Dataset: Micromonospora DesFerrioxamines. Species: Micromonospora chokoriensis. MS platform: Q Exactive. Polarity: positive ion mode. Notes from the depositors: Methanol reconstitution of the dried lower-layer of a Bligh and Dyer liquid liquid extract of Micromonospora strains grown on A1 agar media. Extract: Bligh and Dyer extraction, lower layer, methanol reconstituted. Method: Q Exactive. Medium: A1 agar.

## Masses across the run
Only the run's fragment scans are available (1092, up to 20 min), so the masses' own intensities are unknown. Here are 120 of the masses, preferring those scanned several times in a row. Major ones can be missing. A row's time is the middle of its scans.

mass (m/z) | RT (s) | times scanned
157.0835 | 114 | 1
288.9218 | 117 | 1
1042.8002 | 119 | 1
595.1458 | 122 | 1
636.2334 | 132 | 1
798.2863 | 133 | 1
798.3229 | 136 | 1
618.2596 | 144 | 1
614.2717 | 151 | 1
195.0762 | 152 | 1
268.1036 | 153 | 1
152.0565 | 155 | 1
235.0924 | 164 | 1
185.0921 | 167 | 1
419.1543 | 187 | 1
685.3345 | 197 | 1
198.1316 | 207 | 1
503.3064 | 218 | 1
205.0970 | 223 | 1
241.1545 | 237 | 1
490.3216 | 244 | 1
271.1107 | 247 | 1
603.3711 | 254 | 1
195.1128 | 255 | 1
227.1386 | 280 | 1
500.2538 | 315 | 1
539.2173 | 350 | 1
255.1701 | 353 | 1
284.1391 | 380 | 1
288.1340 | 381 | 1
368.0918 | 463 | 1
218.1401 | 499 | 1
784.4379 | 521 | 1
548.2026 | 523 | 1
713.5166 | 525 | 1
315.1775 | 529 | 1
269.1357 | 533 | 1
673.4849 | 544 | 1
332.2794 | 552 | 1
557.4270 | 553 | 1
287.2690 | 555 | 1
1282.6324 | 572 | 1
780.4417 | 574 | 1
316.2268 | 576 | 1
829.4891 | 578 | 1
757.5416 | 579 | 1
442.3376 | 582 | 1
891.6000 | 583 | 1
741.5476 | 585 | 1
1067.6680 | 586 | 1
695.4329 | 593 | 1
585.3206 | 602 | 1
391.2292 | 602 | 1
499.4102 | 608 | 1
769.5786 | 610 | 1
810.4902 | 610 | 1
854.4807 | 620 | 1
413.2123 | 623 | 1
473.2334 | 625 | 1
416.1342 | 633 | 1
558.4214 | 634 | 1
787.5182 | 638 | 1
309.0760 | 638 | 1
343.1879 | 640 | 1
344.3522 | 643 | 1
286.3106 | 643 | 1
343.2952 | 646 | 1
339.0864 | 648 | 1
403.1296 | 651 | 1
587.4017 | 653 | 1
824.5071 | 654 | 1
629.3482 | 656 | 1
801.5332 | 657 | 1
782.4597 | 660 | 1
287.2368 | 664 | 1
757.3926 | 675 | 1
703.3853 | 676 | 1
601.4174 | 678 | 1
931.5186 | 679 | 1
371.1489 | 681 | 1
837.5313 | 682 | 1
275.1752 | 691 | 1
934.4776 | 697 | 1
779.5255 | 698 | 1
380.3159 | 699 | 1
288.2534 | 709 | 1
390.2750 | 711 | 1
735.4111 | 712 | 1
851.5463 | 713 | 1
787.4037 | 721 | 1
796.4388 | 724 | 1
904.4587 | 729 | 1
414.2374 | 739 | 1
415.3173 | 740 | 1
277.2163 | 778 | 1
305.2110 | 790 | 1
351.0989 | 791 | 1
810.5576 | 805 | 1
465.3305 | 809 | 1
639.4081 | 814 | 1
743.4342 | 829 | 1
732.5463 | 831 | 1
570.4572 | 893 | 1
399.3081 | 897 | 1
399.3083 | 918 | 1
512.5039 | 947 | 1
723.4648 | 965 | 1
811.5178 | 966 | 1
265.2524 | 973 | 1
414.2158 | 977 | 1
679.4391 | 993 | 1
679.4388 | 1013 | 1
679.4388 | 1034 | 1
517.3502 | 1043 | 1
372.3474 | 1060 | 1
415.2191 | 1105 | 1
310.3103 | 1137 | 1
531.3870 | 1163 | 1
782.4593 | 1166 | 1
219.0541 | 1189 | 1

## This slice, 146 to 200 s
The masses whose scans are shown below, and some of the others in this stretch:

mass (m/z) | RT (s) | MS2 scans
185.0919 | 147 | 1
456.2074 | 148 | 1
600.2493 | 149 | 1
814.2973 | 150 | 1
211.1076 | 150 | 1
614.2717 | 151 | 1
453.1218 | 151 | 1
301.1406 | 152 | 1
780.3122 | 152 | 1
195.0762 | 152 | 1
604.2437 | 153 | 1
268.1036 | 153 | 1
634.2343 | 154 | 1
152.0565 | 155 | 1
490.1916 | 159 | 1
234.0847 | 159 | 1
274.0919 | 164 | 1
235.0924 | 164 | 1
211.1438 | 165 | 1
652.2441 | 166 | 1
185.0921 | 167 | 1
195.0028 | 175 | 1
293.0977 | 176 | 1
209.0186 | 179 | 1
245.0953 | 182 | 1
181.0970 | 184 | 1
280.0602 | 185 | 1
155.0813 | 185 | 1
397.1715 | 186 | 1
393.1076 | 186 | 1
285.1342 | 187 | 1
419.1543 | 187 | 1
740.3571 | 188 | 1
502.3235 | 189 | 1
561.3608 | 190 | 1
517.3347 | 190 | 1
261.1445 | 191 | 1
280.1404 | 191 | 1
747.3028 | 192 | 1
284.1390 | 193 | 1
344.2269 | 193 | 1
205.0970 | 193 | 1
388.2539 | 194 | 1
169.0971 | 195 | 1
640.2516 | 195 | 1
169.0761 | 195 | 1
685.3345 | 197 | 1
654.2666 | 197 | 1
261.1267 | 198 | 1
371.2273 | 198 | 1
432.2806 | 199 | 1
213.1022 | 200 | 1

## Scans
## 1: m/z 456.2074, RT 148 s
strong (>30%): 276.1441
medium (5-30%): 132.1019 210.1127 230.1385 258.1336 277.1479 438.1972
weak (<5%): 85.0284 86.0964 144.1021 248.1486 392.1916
Ion formula C18H34NO12+; adduct and structure open. Estimated probability 1.00.
Assigned peaks:
  438.1972: C18H32NO11+ (H2O lost)
  392.1916: C17H30NO9+ (CH2O2 + H2O lost)
  276.1441: C12H22NO6+
  258.1336: C12H20NO5+
  248.1486: C11H22NO5+
  230.1385: C11H20NO4+
  210.1127: C11H16NO3+
  132.1019: C6H14NO2+
  85.0284: C4H5O2+

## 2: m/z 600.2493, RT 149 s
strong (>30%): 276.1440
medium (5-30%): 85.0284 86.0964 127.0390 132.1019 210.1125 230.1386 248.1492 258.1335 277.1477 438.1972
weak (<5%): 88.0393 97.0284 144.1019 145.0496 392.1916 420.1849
Ion formula C24H42NO16+; adduct and structure open. Estimated probability 0.99.
Assigned peaks:
  438.1972: C18H32NO11+
  276.1440: C12H22NO6+
  258.1335: C12H20NO5+
  248.1492: C11H22NO5+
  230.1386: C11H20NO4+
  210.1125: C11H16NO3+
  132.1019: C6H14NO2+
  127.0390: C6H7O3+
  86.0964: C5H12N+
  85.0284: C4H5O2+

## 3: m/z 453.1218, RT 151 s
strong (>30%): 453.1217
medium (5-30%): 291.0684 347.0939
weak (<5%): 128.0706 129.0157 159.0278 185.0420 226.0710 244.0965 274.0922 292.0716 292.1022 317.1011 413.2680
Ion C15H26NaO14+, likely [M+Na]+ of C15H26O14; structure open. Estimated probability 0.96.
Assigned peaks:
  453.1217: C15H26NaO14+ precursor
  347.0939: C12H20NaO10+
  291.0684: C9H16NaO9+
  185.0420: C6H10NaO5+
  129.0157: C3H6NaO4+
Structure candidates for C15H26O14 [M+Na]+, most likely first:
  A-Mannopyranosyl-(1->2)-a-glucopyran, O=C(O)C(CO)OC1OC(CO)C(O)C(O)C1OC1OC(CO)C(O)C(O)C1O: 7%
  2-O-[alpha-glucosyl-(1->6)-glucosyl]-glyceric acid, O=C(O)C(CO)OC1OC(COC2OC(CO)C(O)C(O)C2O)C(O)C(O)C1O: 5%
  not listed: 88%

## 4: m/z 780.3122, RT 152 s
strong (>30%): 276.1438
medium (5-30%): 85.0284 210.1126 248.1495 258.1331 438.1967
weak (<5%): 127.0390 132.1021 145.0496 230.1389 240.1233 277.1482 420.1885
Ion C30H54NO22+, likely [M+H]+ of C30H53NO22; structure open. Estimated probability 0.86.
Assigned peaks:
  438.1967: C18H32NO11+
  276.1438: C12H22NO6+
  258.1331: C12H20NO5+
  248.1495: C11H22NO5+
  240.1233: C12H18NO4+
  230.1389: C11H20NO4+
  210.1126: C11H16NO3+
  145.0496: C6H9O4+
  132.1021: C6H14NO2+
  85.0284: C4H5O2+

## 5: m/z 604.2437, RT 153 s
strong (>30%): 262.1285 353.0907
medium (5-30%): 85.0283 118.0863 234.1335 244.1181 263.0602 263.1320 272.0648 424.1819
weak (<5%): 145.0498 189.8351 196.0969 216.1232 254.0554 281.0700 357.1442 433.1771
Ion C23H42NO17+, likely [M+H]+ of C23H41NO17; structure open. Estimated probability 0.89.
Assigned peaks:
  424.1819: C17H30NO11+
  263.0602: C6H15O11+
  262.1285: C11H20NO6+
  244.1181: C11H18NO5+
  234.1335: C10H20NO5+
  118.0863: C5H12NO2+
  85.0283: C4H5O2+

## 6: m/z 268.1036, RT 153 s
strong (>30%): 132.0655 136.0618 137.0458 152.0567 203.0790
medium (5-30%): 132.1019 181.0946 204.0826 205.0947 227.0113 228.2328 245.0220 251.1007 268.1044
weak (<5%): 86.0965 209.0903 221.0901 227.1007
Ion C10H14N5O4+, likely [M+H]+ of C10H13N5O4; structure open. Estimated probability 0.77.
Assigned peaks:
  268.1044: C10H14N5O4+ precursor
  152.0567: C5H6N5O+
  137.0458: C5H5N4O+
  136.0618: C5H6N5+
  132.0655: C5H10NO3+
Structure candidates for C10H13N5O4 [M+H]+, most likely first:
  Nc1nc(=O)c2ncn(C3OC(CO)CC3O)c2[nH]1: 7%
  Oxetanocin G, N=c1nc(O)c2ncn(C3OC(CO)C3CO)c2[nH]1: 5%
  Nc1nc2c(ncn2COC2(CO)CC2O)c(=O)[nH]1: 4%
  not listed: 84%

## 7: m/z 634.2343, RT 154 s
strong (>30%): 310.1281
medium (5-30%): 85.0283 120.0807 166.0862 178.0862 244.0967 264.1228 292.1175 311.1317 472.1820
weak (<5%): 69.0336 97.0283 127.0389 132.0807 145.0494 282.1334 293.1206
Ion formula C27H40NO16+; adduct and structure open. Estimated probability 0.98.
Assigned peaks:
  472.1820: C21H30NO11+
  310.1281: C15H20NO6+
  292.1175: C15H18NO5+
  264.1228: C14H18NO4+
  244.0967: C14H14NO3+
  178.0862: C10H12NO2+
  166.0862: C9H12NO2+
  127.0389: C6H7O3+
  120.0807: C8H10N+
  97.0283: C5H5O2+
  85.0283: C4H5O2+

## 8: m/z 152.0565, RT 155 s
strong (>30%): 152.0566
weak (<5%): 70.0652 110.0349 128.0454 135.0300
Ion formula C5H6N5O+; adduct and structure open. Estimated probability 1.00.
Assigned peaks:
  152.0566: C5H6N5O+ precursor
  135.0300: C5H3N4O+ (NH3 lost)
  110.0349: C4H4N3O+ (CH2N2 lost)

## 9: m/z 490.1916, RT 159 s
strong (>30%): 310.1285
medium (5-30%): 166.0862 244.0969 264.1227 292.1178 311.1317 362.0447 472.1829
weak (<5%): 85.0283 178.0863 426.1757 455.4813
Ion formula C21H32NO12+; adduct and structure open. Estimated probability 1.00.
Assigned peaks:
  472.1829: C21H30NO11+ (H2O lost)
  310.1285: C15H20NO6+
  292.1178: C15H18NO5+
  264.1227: C14H18NO4+
  244.0969: C14H14NO3+
  166.0862: C9H12NO2+

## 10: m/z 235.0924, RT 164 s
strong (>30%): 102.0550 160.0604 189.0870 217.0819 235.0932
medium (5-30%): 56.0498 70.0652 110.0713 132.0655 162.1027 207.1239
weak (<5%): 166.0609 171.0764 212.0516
Tentatively Ethylenediaminetriacetic acid, O=C(O)CNCCN(CC(=O)O)CC(=O)O (C8H14N2O6, [M+H]+). Estimated probability 0.69.
Assigned peaks:
  235.0932: C8H15N2O6+ precursor
  217.0819: C8H13N2O5+ (H2O lost)
  189.0870: C7H13N2O4+ (CH2O2 lost)
  171.0764: C7H11N2O3+ (CH2O2 + H2O lost)
  160.0604: C6H10NO4+ (C2H5NO2 lost)
  132.0655: C5H10NO3+
  102.0550: C4H8NO2+
  70.0652: C4H8N+
  56.0498: C3H6N+
Structure candidates for C8H14N2O6 [M+H]+, most likely first:
  Ethylenediaminetriacetic acid, O=C(O)CNCCN(CC(=O)O)CC(=O)O: 69%
  not listed: 31%

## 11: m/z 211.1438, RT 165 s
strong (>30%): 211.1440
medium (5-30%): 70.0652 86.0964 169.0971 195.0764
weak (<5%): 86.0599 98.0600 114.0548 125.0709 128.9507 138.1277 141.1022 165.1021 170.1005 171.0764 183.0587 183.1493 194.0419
Ion C11H19N2O2+, likely [M+H]+ of C11H18N2O2; structure open. Estimated probability 0.81.
Assigned peaks:
  211.1440: C11H19N2O2+ precursor
  183.1493: C10H19N2O+ (CO lost)
  169.0971: C8H13N2O2+ (C3H6 lost)
  141.1022: C7H13N2O+ (C4H6O lost)
  138.1277: C9H16N+ (C2H3NO2 lost)
  114.0548: C5H8NO2+ (C6H11N lost)
  98.0600: C5H8NO+
  86.0964: C5H12N+
  86.0599: C4H8NO+
  70.0652: C4H8N+
Structure candidates for C11H18N2O2 [M+H]+, most likely first:
  Cyclo(proline-leucine), CC(C)CC1NC(=O)C2CCCN2C1=O: 13%
  not listed: 87%

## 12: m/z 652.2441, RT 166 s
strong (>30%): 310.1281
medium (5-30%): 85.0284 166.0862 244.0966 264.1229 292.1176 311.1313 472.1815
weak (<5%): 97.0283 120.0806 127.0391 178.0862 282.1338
Ion formula C27H42NO17+; adduct and structure open. Estimated probability 1.00.
Assigned peaks:
  472.1815: C21H30NO11+
  310.1281: C15H20NO6+
  292.1176: C15H18NO5+
  264.1229: C14H18NO4+
  244.0966: C14H14NO3+
  166.0862: C9H12NO2+
  85.0284: C4H5O2+

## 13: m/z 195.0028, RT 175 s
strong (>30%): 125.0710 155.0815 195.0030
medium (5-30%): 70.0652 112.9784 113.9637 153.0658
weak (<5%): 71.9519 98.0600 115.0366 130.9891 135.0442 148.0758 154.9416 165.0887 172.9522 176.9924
Not annotated.

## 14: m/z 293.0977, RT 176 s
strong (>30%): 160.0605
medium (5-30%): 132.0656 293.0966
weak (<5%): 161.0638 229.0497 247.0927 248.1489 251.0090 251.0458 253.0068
[M+H]+, C10H16N2O8, O=C(O)CN(CCN(CC(=O)O)CC(=O)O)CC(=O)O, EDTA [level 2].
Assigned peaks:
  293.0966: C10H17N2O8+ precursor
  247.0927: C9H15N2O6+ (CH2O2 lost)
  160.0605: C6H10NO4+
  132.0656: C5H10NO3+

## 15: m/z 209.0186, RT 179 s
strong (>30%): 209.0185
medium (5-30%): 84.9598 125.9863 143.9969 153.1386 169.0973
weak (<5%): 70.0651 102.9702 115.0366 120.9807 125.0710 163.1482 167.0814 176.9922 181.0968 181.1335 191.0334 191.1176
Precursor loses CH4O to 176.9922.

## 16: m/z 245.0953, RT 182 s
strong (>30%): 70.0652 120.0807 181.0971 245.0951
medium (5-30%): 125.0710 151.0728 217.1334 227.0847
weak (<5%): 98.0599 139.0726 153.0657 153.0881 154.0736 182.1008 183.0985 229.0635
Ion C10H17N2O3S+, likely [M+H]+ of C10H16N2O3S; structure open. Estimated probability 0.98. Likely class: Carboxylic acids and derivatives.
Assigned peaks:
  245.0951: C10H17N2O3S+ precursor
  227.0847: C10H15N2O2S+ (H2O lost)
  181.0971: C9H13N2O2+ (CH4OS lost)
  153.0657: C7H9N2O2+ (C3H8OS lost)
  125.0710: C6H9N2O+
  120.0807: C8H10N+
  70.0652: C4H8N+
Structure candidates for C10H16N2O3S [M+H]+, most likely first:
  Cyclo(L-Pro-OMet), C[S+]([O-])CCC1NC(=O)C2CCCN2C1=O: 34%
  not listed: 66%

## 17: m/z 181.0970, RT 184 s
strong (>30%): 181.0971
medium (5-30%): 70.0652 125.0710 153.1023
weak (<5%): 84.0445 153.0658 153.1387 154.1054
Ion formula C9H13N2O2+; adduct and structure open. Estimated probability 1.00.
Assigned peaks:
  181.0971: C9H13N2O2+ precursor
  153.1023: C8H13N2O+ (CO lost)
  153.0658: C7H9N2O2+ (C2H4 lost)
  125.0710: C6H9N2O+ (C3H4O lost)
  70.0652: C4H8N+
Structure candidates, most likely first:
  O=C1NC(CCO)C(=O)N2CCCC12 as [M+H-H2O]+: 10%
  CC=C1NC(=O)C2CCCN2C1=O as [M+H]+: 10%
  not listed: 80%

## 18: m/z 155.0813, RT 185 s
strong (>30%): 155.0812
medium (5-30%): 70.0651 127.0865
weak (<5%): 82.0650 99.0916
[M+H]+ of C7H10N2O2: Cyclo-prolylglycine, O=C1NCC(=O)N2CCCC12, or an isomer much like it. Estimated probability 0.92.
Assigned peaks:
  155.0812: C7H11N2O2+ precursor
  127.0865: C6H11N2O+ (CO lost)
  99.0916: C5H11N2+ (C2O2 lost)
  82.0650: C5H8N+ (C2H3NO2 lost)
  70.0651: C4H8N+ (C3H3NO2 lost)

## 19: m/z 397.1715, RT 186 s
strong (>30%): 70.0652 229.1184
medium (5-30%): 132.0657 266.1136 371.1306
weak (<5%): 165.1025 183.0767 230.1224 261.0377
Ion C17H25N4O7+, likely [M+H]+ of C17H24N4O7; structure open. Estimated probability 0.96.
Assigned peaks:
  266.1136: C12H16N3O4+
  229.1184: C10H17N2O4+
  183.0767: C8H11N2O3+
  132.0657: C5H10NO3+
  70.0652: C4H8N+
Structure candidates for C17H24N4O7 [M+H]+, most likely first:
  O=C1CCC(C(=O)NCC(=O)N2CCCC2C(=O)N2CC(O)CC2C(=O)O)N1 (in silico): 17%
  not listed: 83%

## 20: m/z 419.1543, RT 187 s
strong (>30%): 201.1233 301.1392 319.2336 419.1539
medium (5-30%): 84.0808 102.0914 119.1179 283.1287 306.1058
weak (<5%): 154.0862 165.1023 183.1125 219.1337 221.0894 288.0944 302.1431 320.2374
Comes out with scan 19, and the two masses fit one molecule, C17H24N4O7, as [M+H]+ there and [M+Na]+ here. The ion is then C17H24N4NaO7+.
Assigned peaks:
  419.1539: C17H24N4NaO7+ precursor
  306.1058: C12H17N3NaO5+
  301.1392: C13H21N2O6+
  283.1287: C13H19N2O5+
  219.1337: C9H19N2O4+
  201.1233: C9H17N2O3+
  154.0862: C8H12NO2+
  119.1179: C5H15N2O+
  102.0914: C5H12NO+
  84.0808: C5H10N+

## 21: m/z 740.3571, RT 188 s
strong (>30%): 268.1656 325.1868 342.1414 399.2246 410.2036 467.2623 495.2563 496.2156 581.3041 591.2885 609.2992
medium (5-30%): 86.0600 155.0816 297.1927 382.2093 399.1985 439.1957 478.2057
By mass alone: 155.0816 C7H11N2O2+, 86.0600 C4H8NO+.

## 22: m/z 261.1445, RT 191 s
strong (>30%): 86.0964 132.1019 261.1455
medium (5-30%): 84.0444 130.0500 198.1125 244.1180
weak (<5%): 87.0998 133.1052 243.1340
Ion formula C11H21N2O5+; adduct and structure open. Estimated probability 1.00.
Assigned peaks:
  261.1455: C11H21N2O5+ precursor
  244.1180: C11H18NO5+ (NH3 lost)
  198.1125: C10H16NO3+ (CH5NO2 lost)
  132.1019: C6H14NO2+
  130.0500: C5H8NO3+
  86.0964: C5H12N+
  84.0444: C4H6NO+

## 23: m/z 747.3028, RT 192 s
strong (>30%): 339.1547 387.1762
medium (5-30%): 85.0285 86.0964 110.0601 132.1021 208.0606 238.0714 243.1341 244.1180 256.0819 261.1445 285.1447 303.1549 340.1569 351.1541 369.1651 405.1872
Ranked ion formulas (unconfirmed): C29H51N2O20+, score 0.86. If C29H51N2O20+: assigned product ions: 405.1872 C17H29N2O9+, 387.1762 C17H27N2O8+, 351.1541 C17H23N2O6+, 339.1547 C16H23N2O6+, 303.1549 C13H23N2O6+, 285.1447 C13H21N2O5+, 261.1445 C11H21N2O5+, 256.0819 C11H14NO6+, 244.1180 C11H18NO5+, 243.1341 C11H19N2O4+, 238.0714 C11H12NO5+, 208.0606 C10H10NO4+, 132.1021 C6H14NO2+, 110.0601 C6H8NO+, 86.0964 C5H12N+, 85.0285 C4H5O2+.

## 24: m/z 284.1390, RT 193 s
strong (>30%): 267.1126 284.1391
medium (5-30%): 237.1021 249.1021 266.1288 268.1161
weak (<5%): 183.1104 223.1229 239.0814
Ion C16H18N3O2+, likely [M+H]+ of C16H17N3O2; structure open. Estimated probability 0.91.
Assigned peaks:
  284.1391: C16H18N3O2+ precursor
  267.1126: C16H15N2O2+ (NH3 lost)
  266.1288: C16H16N3O+ (H2O lost)
  249.1021: C16H13N2O+ (H2O + NH3 lost)
  237.1021: C15H13N2O+ (CH5NO lost)

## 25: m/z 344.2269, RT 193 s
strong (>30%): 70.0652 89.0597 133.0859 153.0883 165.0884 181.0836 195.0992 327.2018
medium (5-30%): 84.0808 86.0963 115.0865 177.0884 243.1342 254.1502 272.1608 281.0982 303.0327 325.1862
Tentative composition C14H34NO8+. This spectrum alone may not be enough to confirm it.

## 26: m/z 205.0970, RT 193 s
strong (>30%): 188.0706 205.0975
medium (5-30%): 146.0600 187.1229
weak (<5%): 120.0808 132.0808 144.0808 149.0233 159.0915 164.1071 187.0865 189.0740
Neutral formula C11H12N2O2 ([M+H]+); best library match Tryptophan, SMILES NC(Cc1c[nH]c2ccccc12)C(=O)O. Alternative with the same formula: O=C(O)CNCc1c[nH]c2ccccc12.
Assigned peaks:
  205.0975: C11H13N2O2+ precursor
  188.0706: C11H10NO2+ (NH3 lost)
  159.0915: C10H11N2+ (CH2O2 lost)
  146.0600: C9H8NO+ (C2H5NO lost)
  144.0808: C10H10N+ (CH3NO2 lost)
  132.0808: C9H10N+ (C2H3NO2 lost)

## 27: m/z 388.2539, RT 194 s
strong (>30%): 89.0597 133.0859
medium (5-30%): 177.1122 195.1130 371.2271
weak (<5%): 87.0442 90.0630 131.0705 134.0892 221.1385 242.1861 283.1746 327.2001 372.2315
[M+NH4]+ of C16H34O9, probably Octaethylene glycol, OCCOCCOCCOCCOCCOCCOCCOCCO. Estimated probability 0.90.
Assigned peaks:
  371.2271: C16H35O9+ (NH3 lost)
  327.2001: C14H31O8+ (C2H7NO lost)
  177.1122: C8H17O4+
  133.0859: C6H13O3+
  89.0597: C4H9O2+
Structure candidates for C16H34O9 [M+NH4]+, most likely first:
  Octaethylene glycol, OCCOCCOCCOCCOCCOCCOCCOCCO: 90%
  not listed: 10%

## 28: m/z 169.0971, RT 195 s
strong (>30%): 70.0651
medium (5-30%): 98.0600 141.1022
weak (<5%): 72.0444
Ion C8H13N2O2+, likely [M+H]+ of C8H12N2O2; structure open. Estimated probability 0.88.
Assigned peaks:
  141.1022: C7H13N2O+ (CO lost)
  98.0600: C5H8NO+ (C3H5NO lost)
  70.0651: C4H8N+ (C4H5NO2 lost)
Structure candidates for C8H12N2O2 [M+H]+, most likely first:
  Cyclo(-Ala-Pro), CC1N=C(O)C2CCCN2C1=O: 55%
  not listed: 45%

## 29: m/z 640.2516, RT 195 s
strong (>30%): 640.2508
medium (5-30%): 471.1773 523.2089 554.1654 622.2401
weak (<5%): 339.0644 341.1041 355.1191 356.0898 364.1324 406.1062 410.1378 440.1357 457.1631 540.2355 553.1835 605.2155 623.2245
Precursor loses NH3 to 623.2245, H2O to 622.2401, H2O + NH3 to 605.2155.

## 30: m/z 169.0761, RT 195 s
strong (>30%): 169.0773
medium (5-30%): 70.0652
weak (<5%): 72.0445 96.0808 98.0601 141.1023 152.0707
Ion formula C11H9N2+; adduct and structure open.

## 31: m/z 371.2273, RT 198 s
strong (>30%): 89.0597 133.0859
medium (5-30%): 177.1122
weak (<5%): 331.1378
Comes out with scan 27, and together they fit one molecule, C16H34O9, as [M+NH4]+ there and [M+H]+ here. Best structure, with high confidence: Octaethylene glycol, OCCOCCOCCOCCOCCOCCOCCOCCO (C16H34O9, [M+H]+). Estimated probability 0.92.
Assigned peaks:
  177.1122: C8H17O4+
  133.0859: C6H13O3+
  89.0597: C4H9O2+
Structure candidates for C16H34O9 [M+H]+, most likely first:
  Octaethylene glycol, OCCOCCOCCOCCOCCOCCOCCOCCO: 92%
  not listed: 8%

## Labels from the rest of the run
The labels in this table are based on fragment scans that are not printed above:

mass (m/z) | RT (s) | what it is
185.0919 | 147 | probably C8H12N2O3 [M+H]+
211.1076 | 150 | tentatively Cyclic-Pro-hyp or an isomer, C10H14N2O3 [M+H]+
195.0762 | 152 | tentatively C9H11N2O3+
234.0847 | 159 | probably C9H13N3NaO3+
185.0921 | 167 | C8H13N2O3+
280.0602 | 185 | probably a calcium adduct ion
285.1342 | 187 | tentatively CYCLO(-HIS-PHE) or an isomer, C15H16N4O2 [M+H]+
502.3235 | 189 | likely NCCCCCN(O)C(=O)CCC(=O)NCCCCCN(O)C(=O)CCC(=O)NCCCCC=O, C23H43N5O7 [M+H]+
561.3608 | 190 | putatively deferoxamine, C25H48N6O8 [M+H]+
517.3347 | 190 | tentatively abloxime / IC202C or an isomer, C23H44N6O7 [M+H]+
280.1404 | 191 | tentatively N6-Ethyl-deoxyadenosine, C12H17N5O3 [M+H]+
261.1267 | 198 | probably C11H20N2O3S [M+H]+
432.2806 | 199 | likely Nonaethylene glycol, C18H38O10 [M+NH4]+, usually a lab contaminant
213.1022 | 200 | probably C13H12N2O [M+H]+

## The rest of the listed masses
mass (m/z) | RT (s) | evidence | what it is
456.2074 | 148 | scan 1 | C18H34NO12+
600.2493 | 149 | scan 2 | C24H42NO16+
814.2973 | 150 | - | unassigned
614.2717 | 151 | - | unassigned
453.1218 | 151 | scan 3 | probably C15H26O14 [M+Na]+
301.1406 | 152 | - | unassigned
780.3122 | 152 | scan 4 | probably C30H53NO22 [M+H]+
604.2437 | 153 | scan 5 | probably C23H41NO17 [M+H]+
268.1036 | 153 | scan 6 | probably C10H13N5O4 [M+H]+
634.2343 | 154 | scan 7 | C27H40NO16+
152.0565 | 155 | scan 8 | C5H6N5O+
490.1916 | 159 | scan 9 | C21H32NO12+
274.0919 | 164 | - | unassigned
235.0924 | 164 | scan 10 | tentatively Ethylenediaminetriacetic acid, C8H14N2O6 [M+H]+
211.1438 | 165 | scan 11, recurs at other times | probably C11H18N2O2 [M+H]+ (perhaps background, or a peak's tail)
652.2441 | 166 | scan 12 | C27H42NO17+
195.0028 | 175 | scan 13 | unassigned
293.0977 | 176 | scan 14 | putatively EDTA, C10H16N2O8 [M+H]+, usually a lab contaminant
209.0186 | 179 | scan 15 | unassigned
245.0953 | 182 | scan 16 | probably C10H16N2O3S [M+H]+
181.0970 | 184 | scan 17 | C9H13N2O2+
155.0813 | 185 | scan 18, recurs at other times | Cyclo-prolylglycine or an isomer, C7H10N2O2 [M+H]+ (perhaps background, or a peak's tail)
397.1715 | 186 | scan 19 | probably C17H24N4O7 [M+H]+
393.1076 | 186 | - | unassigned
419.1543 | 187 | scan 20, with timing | probably [M+Na]+ of the molecule that gives 397.1715 (C17H24N4O7)
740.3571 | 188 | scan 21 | unassigned
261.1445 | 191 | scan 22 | C11H21N2O5+
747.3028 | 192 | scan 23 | unassigned
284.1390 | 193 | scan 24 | probably C16H17N3O2 [M+H]+
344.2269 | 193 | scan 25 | tentatively C14H34NO8+
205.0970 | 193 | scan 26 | putatively Tryptophan or an isomer, C11H12N2O2 [M+H]+
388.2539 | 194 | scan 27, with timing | probably [M+NH4]+ of the molecule that gives 371.2273 (Octaethylene glycol), usually a lab contaminant
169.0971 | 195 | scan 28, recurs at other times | probably C8H12N2O2 [M+H]+ (perhaps background, or a peak's tail)
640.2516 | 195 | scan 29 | unassigned
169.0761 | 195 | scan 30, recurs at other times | probably C11H9N2+ (perhaps background, or a peak's tail)
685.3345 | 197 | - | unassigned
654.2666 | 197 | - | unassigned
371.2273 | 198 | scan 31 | Octaethylene glycol, C16H34O9 [M+H]+, usually a lab contaminant

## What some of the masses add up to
- At 186 s, 2 masses probably come from one molecule, C17H24N4O7: 397.1715 [M+H]+ and 419.1543 [M+Na]+.
- At 198 s, 2 masses probably come from one molecule, Octaethylene glycol (C16H34O9), usually a lab contaminant: 371.2273 [M+H]+ and 388.2539 [M+NH4]+.